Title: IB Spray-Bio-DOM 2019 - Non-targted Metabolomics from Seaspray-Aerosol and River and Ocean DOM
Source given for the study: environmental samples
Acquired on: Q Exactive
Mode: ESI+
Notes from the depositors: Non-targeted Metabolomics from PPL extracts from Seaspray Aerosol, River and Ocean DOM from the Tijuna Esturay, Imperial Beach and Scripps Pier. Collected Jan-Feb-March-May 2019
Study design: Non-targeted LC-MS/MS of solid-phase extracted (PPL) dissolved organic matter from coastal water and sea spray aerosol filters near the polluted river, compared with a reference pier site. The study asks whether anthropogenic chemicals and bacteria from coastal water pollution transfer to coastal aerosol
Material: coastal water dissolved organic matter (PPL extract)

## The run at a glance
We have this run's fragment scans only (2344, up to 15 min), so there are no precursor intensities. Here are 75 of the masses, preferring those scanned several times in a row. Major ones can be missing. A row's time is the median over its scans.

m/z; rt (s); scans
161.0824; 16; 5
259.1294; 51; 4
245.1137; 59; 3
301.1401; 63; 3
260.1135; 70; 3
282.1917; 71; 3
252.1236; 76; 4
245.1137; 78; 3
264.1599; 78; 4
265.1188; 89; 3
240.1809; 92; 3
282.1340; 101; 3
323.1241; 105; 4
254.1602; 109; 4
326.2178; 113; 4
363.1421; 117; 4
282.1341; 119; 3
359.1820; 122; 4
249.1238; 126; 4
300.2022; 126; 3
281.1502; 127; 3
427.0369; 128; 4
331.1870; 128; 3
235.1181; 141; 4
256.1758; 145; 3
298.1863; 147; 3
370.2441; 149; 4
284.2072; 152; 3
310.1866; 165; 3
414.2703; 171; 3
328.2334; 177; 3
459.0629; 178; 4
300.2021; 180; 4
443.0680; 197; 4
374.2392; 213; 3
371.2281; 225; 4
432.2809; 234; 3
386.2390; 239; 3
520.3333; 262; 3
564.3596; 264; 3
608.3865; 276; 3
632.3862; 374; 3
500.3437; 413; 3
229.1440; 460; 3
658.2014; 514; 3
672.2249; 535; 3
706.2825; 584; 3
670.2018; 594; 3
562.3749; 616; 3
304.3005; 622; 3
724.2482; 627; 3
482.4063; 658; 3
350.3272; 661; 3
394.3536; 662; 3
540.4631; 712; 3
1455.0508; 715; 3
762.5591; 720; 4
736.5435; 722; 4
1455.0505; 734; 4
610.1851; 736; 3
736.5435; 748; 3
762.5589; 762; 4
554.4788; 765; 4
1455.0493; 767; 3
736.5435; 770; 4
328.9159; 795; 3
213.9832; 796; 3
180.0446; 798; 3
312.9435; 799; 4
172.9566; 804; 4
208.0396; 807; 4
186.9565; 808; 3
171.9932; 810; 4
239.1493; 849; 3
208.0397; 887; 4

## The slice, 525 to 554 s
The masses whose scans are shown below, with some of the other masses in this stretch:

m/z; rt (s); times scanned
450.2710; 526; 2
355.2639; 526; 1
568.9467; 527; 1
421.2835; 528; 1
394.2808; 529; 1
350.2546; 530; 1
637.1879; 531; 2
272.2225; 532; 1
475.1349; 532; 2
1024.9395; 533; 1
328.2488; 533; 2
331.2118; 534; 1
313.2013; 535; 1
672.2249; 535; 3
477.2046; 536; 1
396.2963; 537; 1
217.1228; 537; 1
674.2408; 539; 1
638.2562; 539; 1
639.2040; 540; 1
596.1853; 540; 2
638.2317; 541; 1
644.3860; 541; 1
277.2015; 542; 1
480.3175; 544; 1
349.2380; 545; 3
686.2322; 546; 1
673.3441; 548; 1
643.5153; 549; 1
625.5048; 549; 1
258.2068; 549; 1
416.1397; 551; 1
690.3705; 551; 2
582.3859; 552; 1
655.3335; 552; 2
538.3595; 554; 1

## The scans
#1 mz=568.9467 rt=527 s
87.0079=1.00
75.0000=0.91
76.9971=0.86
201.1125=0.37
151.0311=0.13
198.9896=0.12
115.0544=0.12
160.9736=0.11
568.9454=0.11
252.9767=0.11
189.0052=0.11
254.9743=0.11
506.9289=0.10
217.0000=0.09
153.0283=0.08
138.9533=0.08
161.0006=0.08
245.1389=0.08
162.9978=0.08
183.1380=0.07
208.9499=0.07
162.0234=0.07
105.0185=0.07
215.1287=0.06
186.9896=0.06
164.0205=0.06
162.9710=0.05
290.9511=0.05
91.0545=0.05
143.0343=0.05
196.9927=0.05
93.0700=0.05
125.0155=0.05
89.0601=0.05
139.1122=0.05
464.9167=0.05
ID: Fragments with one fitting formula: 143.0343 C6H7O4+, 115.0544 C9H7+, 105.0185 C3H5O4+, 91.0545 C7H7+, 87.0079 C3H3O3+.

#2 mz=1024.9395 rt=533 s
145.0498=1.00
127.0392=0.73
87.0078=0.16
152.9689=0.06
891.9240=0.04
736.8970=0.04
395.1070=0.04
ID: Fragments with one fitting formula: 145.0498 C6H9O4+, 127.0392 C6H7O3+, 87.0078 C3H3O3+.

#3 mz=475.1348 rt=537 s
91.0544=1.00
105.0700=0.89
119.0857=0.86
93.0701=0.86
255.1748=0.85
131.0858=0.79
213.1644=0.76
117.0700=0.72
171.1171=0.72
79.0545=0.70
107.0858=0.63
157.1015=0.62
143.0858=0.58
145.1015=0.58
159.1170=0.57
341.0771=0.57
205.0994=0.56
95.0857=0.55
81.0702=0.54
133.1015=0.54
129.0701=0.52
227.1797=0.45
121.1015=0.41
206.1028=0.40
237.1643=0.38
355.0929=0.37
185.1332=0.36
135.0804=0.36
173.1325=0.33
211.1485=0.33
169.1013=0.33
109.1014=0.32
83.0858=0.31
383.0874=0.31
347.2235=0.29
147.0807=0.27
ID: Fragments with one fitting formula: 173.1325 C13H17+, 171.1171 C13H15+, 169.1013 C13H13+, 159.1170 C12H15+, 157.1015 C12H13+, 145.1015 C11H13+, 143.0858 C11H11+, 135.0804 C9H11O+, 131.0858 C10H11+, 129.0701 C10H9+, 121.1015 C9H13+, 119.0857 C9H11+, 117.0700 C9H9+, 109.1014 C8H13+, 107.0858 C8H11+, 105.0700 C8H9+, 95.0857 C7H11+, 93.0701 C7H9+, 91.0544 C7H7+, 83.0858 C6H11+, 81.0702 C6H9+, 79.0545 C6H7+. Formula candidates: C18H29NaO11P+ 0.23; C22H23N2O10+ 0.15.

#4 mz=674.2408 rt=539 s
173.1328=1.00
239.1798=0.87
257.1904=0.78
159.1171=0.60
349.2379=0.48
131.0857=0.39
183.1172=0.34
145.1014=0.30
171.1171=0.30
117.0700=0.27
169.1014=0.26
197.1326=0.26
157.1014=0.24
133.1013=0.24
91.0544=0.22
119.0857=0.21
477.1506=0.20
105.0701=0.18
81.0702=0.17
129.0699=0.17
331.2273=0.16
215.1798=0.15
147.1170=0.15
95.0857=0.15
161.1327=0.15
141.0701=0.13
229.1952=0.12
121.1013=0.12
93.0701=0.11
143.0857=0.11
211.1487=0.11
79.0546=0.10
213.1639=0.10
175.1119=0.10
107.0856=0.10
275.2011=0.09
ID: Fragments with one fitting formula: 173.1328 C13H17+, 171.1171 C13H15+, 169.1014 C13H13+, 161.1327 C12H17+, 159.1171 C12H15+, 157.1014 C12H13+, 147.1170 C11H15+, 145.1014 C11H13+, 143.0857 C11H11+, 141.0701 C11H9+, 131.0857 C10H11+, 129.0699 C10H9+, 121.1013 C9H13+, 119.0857 C9H11+, 117.0700 C9H9+, 107.0856 C8H11+, 105.0701 C8H9+, 95.0857 C7H11+, 93.0701 C7H9+, 91.0544 C7H7+, 81.0702 C6H9+, 79.0546 C6H7+. Formula candidates: C40H36NO9+ 0.18.

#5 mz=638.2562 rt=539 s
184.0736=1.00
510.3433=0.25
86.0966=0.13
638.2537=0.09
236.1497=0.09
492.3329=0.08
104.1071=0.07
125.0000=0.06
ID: Fragments with one fitting formula: 104.1071 C5H14NO+, 86.0966 C5H12N+.

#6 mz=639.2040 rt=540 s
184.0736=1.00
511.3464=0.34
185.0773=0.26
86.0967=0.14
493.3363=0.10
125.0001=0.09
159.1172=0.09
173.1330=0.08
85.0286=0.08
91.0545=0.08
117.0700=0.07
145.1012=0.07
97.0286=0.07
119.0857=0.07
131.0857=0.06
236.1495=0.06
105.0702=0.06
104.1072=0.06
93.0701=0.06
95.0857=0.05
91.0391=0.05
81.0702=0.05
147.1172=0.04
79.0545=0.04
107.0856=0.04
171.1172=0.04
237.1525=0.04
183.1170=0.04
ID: Fragments with one fitting formula: 173.1330 C13H17+, 159.1172 C12H15+, 145.1012 C11H13+, 131.0857 C10H11+, 119.0857 C9H11+, 117.0700 C9H9+, 105.0702 C8H9+, 104.1072 C5H14NO+, 97.0286 C5H5O2+, 95.0857 C7H11+, 93.0701 C7H9+, 91.0545 C7H7+, 91.0391 C3H7O3+, 86.0967 C5H12N+, 85.0286 C4H5O2+.

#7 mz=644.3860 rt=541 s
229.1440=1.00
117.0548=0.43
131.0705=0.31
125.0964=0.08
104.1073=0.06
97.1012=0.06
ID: Formula candidates: C29H58NO14+ 0.71. Under C29H58NO14+: peaks explained: 229.1440 C12H21O4+, 131.0705 C6H11O3+, 125.0964 C8H13O+, 117.0548 C5H9O3+, 97.1012 C7H13+.

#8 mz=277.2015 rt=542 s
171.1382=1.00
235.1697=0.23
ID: C14H29O5+; most likely C14H28O5 as [M+H]+. No structure assigned. This scan alone may not settle the call. (p = 0.91).
Structure candidates for C14H28O5 [M+H]+, most likely first:
  2-[2-(2-hydroxyethoxy)ethoxy]ethyl octanoate, CCCCCCCC(=O)OCCOCCOCCO, p=0.31
  2-[2-(2-hydroxyethoxy)ethoxy]ethyl 2-ethylhexanoate, CCCCC(CC)C(=O)OCCOCCOCCO, p=0.04
  other, p=0.65
Assigned peaks:
  m/z 171.1382 C10H19O2+

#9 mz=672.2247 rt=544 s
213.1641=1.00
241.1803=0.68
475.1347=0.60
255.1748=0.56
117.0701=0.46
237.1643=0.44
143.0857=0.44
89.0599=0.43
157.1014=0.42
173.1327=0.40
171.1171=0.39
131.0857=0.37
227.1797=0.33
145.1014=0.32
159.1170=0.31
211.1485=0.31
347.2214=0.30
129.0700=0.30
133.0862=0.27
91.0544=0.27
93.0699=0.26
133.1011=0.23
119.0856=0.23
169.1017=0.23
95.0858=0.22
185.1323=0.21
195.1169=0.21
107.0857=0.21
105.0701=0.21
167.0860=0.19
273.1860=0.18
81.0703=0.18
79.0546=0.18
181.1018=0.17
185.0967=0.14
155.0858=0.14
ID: Fragments with one fitting formula: 173.1327 C13H17+, 171.1171 C13H15+, 169.1017 C13H13+, 159.1170 C12H15+, 157.1014 C12H13+, 155.0858 C12H11+, 145.1014 C11H13+, 143.0857 C11H11+, 131.0857 C10H11+, 129.0700 C10H9+, 119.0856 C9H11+, 117.0701 C9H9+, 107.0857 C8H11+, 105.0701 C8H9+, 95.0858 C7H11+, 93.0699 C7H9+, 91.0544 C7H7+, 89.0599 C4H9O2+, 81.0703 C6H9+, 79.0546 C6H7+. Formula candidates: C40H34NO9+ 0.12.

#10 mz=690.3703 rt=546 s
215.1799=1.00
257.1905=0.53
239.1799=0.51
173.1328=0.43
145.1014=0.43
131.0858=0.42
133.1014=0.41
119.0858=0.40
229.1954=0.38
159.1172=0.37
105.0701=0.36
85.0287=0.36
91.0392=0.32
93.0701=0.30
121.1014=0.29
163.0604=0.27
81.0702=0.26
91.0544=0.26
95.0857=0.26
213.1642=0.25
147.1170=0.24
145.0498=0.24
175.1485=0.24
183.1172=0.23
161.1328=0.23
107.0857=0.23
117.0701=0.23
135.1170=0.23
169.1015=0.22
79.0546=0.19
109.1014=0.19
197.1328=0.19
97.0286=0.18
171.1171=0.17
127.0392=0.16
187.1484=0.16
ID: Tentative composition C33H56NO14+.
Assigned peaks:
  m/z 79.0546 C6H7+
  m/z 81.0702 C6H9+
  m/z 85.0287 C4H5O2+
  m/z 91.0392 C3H7O3+
  m/z 91.0544 C7H7+
  m/z 93.0701 C7H9+
  m/z 95.0857 C7H11+
  m/z 97.0286 C5H5O2+
  m/z 105.0701 C8H9+
  m/z 107.0857 C8H11+
  m/z 109.1014 C8H13+
  m/z 117.0701 C9H9+
  m/z 119.0858 C9H11+
  m/z 121.1014 C9H13+
  m/z 127.0392 C6H7O3+
  m/z 131.0858 C10H11+
  m/z 135.1170 C10H15+
  m/z 145.0498 C6H9O4+
  m/z 145.1014 C11H13+
  m/z 147.1170 C11H15+
  m/z 159.1172 C12H15+
  m/z 161.1328 C12H17+
  m/z 163.0604 C6H11O5+
  m/z 169.1015 C13H13+
  m/z 171.1171 C13H15+
  m/z 173.1328 C13H17+
  m/z 175.1485 C13H19+
  m/z 183.1172 C14H15+
  m/z 187.1484 C14H19+
  m/z 197.1328 C15H17+
  m/z 213.1642 C16H21+
  m/z 215.1799 C16H23+
  m/z 229.1954 C17H25+
  m/z 239.1799 C18H23+
  m/z 257.1905 C18H25O+

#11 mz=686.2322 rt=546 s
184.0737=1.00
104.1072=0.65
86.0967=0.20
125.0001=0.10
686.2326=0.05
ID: Fragments with one fitting formula: 104.1072 C5H14NO+, 86.0967 C5H12N+.

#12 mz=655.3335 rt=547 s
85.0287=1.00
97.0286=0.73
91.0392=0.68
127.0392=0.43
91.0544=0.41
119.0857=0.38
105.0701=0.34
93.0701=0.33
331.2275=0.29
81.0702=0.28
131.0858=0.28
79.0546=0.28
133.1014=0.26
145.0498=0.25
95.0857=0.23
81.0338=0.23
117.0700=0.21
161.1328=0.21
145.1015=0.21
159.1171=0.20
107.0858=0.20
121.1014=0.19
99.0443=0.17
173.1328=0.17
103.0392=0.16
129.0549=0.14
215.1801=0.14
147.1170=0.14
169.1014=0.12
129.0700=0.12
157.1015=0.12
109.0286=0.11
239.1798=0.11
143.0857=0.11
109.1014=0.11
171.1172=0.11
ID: Tentative composition C33H51O13+.
Assigned peaks:
  m/z 79.0546 C6H7+
  m/z 81.0338 C5H5O+
  m/z 81.0702 C6H9+
  m/z 85.0287 C4H5O2+
  m/z 91.0392 C3H7O3+
  m/z 91.0544 C7H7+
  m/z 93.0701 C7H9+
  m/z 95.0857 C7H11+
  m/z 97.0286 C5H5O2+
  m/z 99.0443 C5H7O2+
  m/z 103.0392 C4H7O3+
  m/z 105.0701 C8H9+
  m/z 107.0858 C8H11+
  m/z 109.0286 C6H5O2+
  m/z 109.1014 C8H13+
  m/z 117.0700 C9H9+
  m/z 119.0857 C9H11+
  m/z 121.1014 C9H13+
  m/z 127.0392 C6H7O3+
  m/z 129.0549 C6H9O3+
  m/z 129.0700 C10H9+
  m/z 131.0858 C10H11+
  m/z 143.0857 C11H11+
  m/z 145.0498 C6H9O4+
  m/z 145.1015 C11H13+
  m/z 147.1170 C11H15+
  m/z 157.1015 C12H13+
  m/z 159.1171 C12H15+
  m/z 161.1328 C12H17+
  m/z 169.1014 C13H13+
  m/z 171.1172 C13H15+
  m/z 173.1328 C13H17+
  m/z 215.1801 C16H23+
  m/z 239.1798 C18H23+
  m/z 331.2275 C21H31O3+

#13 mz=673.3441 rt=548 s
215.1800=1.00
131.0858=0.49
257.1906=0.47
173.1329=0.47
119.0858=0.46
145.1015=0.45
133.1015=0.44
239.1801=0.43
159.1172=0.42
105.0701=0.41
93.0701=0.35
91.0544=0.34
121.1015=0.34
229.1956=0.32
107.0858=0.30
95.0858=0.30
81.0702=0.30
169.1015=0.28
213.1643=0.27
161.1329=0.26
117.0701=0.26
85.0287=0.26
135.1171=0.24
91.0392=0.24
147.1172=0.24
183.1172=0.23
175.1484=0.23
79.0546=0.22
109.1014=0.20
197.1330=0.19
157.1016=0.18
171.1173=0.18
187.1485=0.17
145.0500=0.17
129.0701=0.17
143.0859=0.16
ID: Tentative composition C33H53O14+.
Assigned peaks:
  m/z 79.0546 C6H7+
  m/z 81.0702 C6H9+
  m/z 85.0287 C4H5O2+
  m/z 91.0392 C3H7O3+
  m/z 91.0544 C7H7+
  m/z 93.0701 C7H9+
  m/z 95.0858 C7H11+
  m/z 105.0701 C8H9+
  m/z 107.0858 C8H11+
  m/z 109.1014 C8H13+
  m/z 117.0701 C9H9+
  m/z 119.0858 C9H11+
  m/z 121.1015 C9H13+
  m/z 129.0701 C10H9+
  m/z 131.0858 C10H11+
  m/z 135.1171 C10H15+
  m/z 143.0859 C11H11+
  m/z 145.0500 C6H9O4+
  m/z 145.1015 C11H13+
  m/z 147.1172 C11H15+
  m/z 157.1016 C12H13+
  m/z 159.1172 C12H15+
  m/z 161.1329 C12H17+
  m/z 169.1015 C13H13+
  m/z 171.1173 C13H15+
  m/z 173.1329 C13H17+
  m/z 175.1484 C13H19+
  m/z 183.1172 C14H15+
  m/z 187.1485 C14H19+
  m/z 197.1330 C15H17+
  m/z 213.1643 C16H21+
  m/z 215.1800 C16H23+
  m/z 229.1956 C17H25+
  m/z 239.1801 C18H23+
  m/z 257.1906 C18H25O+

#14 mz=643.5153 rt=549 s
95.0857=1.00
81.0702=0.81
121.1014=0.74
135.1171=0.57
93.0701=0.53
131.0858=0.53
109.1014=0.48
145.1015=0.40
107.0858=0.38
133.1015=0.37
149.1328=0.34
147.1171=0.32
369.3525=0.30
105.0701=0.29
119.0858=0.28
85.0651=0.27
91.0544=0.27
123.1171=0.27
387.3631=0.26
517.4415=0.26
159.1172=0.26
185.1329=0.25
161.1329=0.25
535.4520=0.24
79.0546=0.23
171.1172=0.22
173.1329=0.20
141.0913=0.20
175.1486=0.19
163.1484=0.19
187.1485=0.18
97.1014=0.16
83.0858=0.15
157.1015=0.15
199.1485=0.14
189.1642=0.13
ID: Fragments with one fitting formula: 173.1329 C13H17+, 171.1172 C13H15+, 163.1484 C12H19+, 161.1329 C12H17+, 159.1172 C12H15+, 157.1015 C12H13+, 149.1328 C11H17+, 147.1171 C11H15+, 145.1015 C11H13+, 141.0913 C8H13O2+, 135.1171 C10H15+, 131.0858 C10H11+, 123.1171 C9H15+, 121.1014 C9H13+, 119.0858 C9H11+, 109.1014 C8H13+, 107.0858 C8H11+, 105.0701 C8H9+, 97.1014 C7H13+, 95.0857 C7H11+, 93.0701 C7H9+, 91.0544 C7H7+, 85.0651 C5H9O+, 83.0858 C6H11+, 81.0702 C6H9+, 79.0546 C6H7+.

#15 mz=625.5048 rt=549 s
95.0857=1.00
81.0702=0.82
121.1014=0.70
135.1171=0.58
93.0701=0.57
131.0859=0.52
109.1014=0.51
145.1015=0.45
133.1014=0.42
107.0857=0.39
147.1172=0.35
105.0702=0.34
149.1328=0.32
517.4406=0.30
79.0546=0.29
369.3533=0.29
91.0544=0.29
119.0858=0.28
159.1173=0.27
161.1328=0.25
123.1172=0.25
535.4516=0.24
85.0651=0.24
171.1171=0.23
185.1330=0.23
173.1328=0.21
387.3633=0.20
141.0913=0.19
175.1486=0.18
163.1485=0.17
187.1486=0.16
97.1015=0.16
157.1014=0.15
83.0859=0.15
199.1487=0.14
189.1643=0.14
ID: Tentative composition C37H69O7+. (p = 0.66).
Assigned peaks:
  m/z 79.0546 C6H7+
  m/z 81.0702 C6H9+
  m/z 83.0859 C6H11+
  m/z 85.0651 C5H9O+
  m/z 91.0544 C7H7+
  m/z 93.0701 C7H9+
  m/z 95.0857 C7H11+
  m/z 97.1015 C7H13+
  m/z 105.0702 C8H9+
  m/z 107.0857 C8H11+
  m/z 109.1014 C8H13+
  m/z 119.0858 C9H11+
  m/z 121.1014 C9H13+
  m/z 123.1172 C9H15+
  m/z 131.0859 C10H11+
  m/z 135.1171 C10H15+
  m/z 141.0913 C8H13O2+
  m/z 145.1015 C11H13+
  m/z 147.1172 C11H15+
  m/z 149.1328 C11H17+
  m/z 157.1014 C12H13+
  m/z 159.1173 C12H15+
  m/z 161.1328 C12H17+
  m/z 163.1485 C12H19+
  m/z 171.1171 C13H15+
  m/z 173.1328 C13H17+
  m/z 175.1486 C13H19+
  m/z 185.1330 C14H17+
  m/z 187.1486 C14H19+
  m/z 189.1643 C14H21+
  m/z 199.1487 C15H19+
  m/z 387.3633 C27H47O+
  m/z 535.4516 C37H59O2+

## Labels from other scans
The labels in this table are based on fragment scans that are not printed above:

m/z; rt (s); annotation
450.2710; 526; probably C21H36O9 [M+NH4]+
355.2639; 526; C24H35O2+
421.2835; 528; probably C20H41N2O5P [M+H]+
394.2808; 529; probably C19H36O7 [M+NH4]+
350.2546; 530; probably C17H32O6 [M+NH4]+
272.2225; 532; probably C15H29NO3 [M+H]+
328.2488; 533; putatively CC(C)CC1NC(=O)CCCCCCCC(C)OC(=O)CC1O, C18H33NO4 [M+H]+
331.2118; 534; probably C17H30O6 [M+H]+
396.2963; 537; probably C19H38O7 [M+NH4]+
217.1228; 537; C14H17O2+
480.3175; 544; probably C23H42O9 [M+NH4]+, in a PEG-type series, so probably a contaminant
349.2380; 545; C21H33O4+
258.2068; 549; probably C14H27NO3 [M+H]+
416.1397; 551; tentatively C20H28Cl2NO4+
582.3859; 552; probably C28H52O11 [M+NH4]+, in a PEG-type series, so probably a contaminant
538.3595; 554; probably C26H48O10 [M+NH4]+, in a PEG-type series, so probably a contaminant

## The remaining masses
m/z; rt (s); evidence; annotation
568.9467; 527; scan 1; unknown
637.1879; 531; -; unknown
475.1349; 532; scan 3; unknown
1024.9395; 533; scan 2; unknown
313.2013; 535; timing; probably [M+H-H2O]+ of the molecule that gives 331.2118 (C17H30O6)
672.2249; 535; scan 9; unknown
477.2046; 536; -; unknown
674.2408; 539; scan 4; unknown
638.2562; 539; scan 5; unknown
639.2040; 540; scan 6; unknown
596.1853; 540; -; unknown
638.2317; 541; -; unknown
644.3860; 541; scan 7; unknown
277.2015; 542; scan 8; probably C14H28O5 [M+H]+
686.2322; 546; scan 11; unknown
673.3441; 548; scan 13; tentatively C33H53O14+
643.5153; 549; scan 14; unknown
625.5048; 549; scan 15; tentatively C37H69O7+
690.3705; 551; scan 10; tentatively C33H56NO14+
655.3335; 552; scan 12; tentatively C33H51O13+

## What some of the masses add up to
- At 534 s, 2 masses probably come from one molecule, C17H30O6: 331.2118 [M+H]+ and 313.2013 [M+H-H2O]+.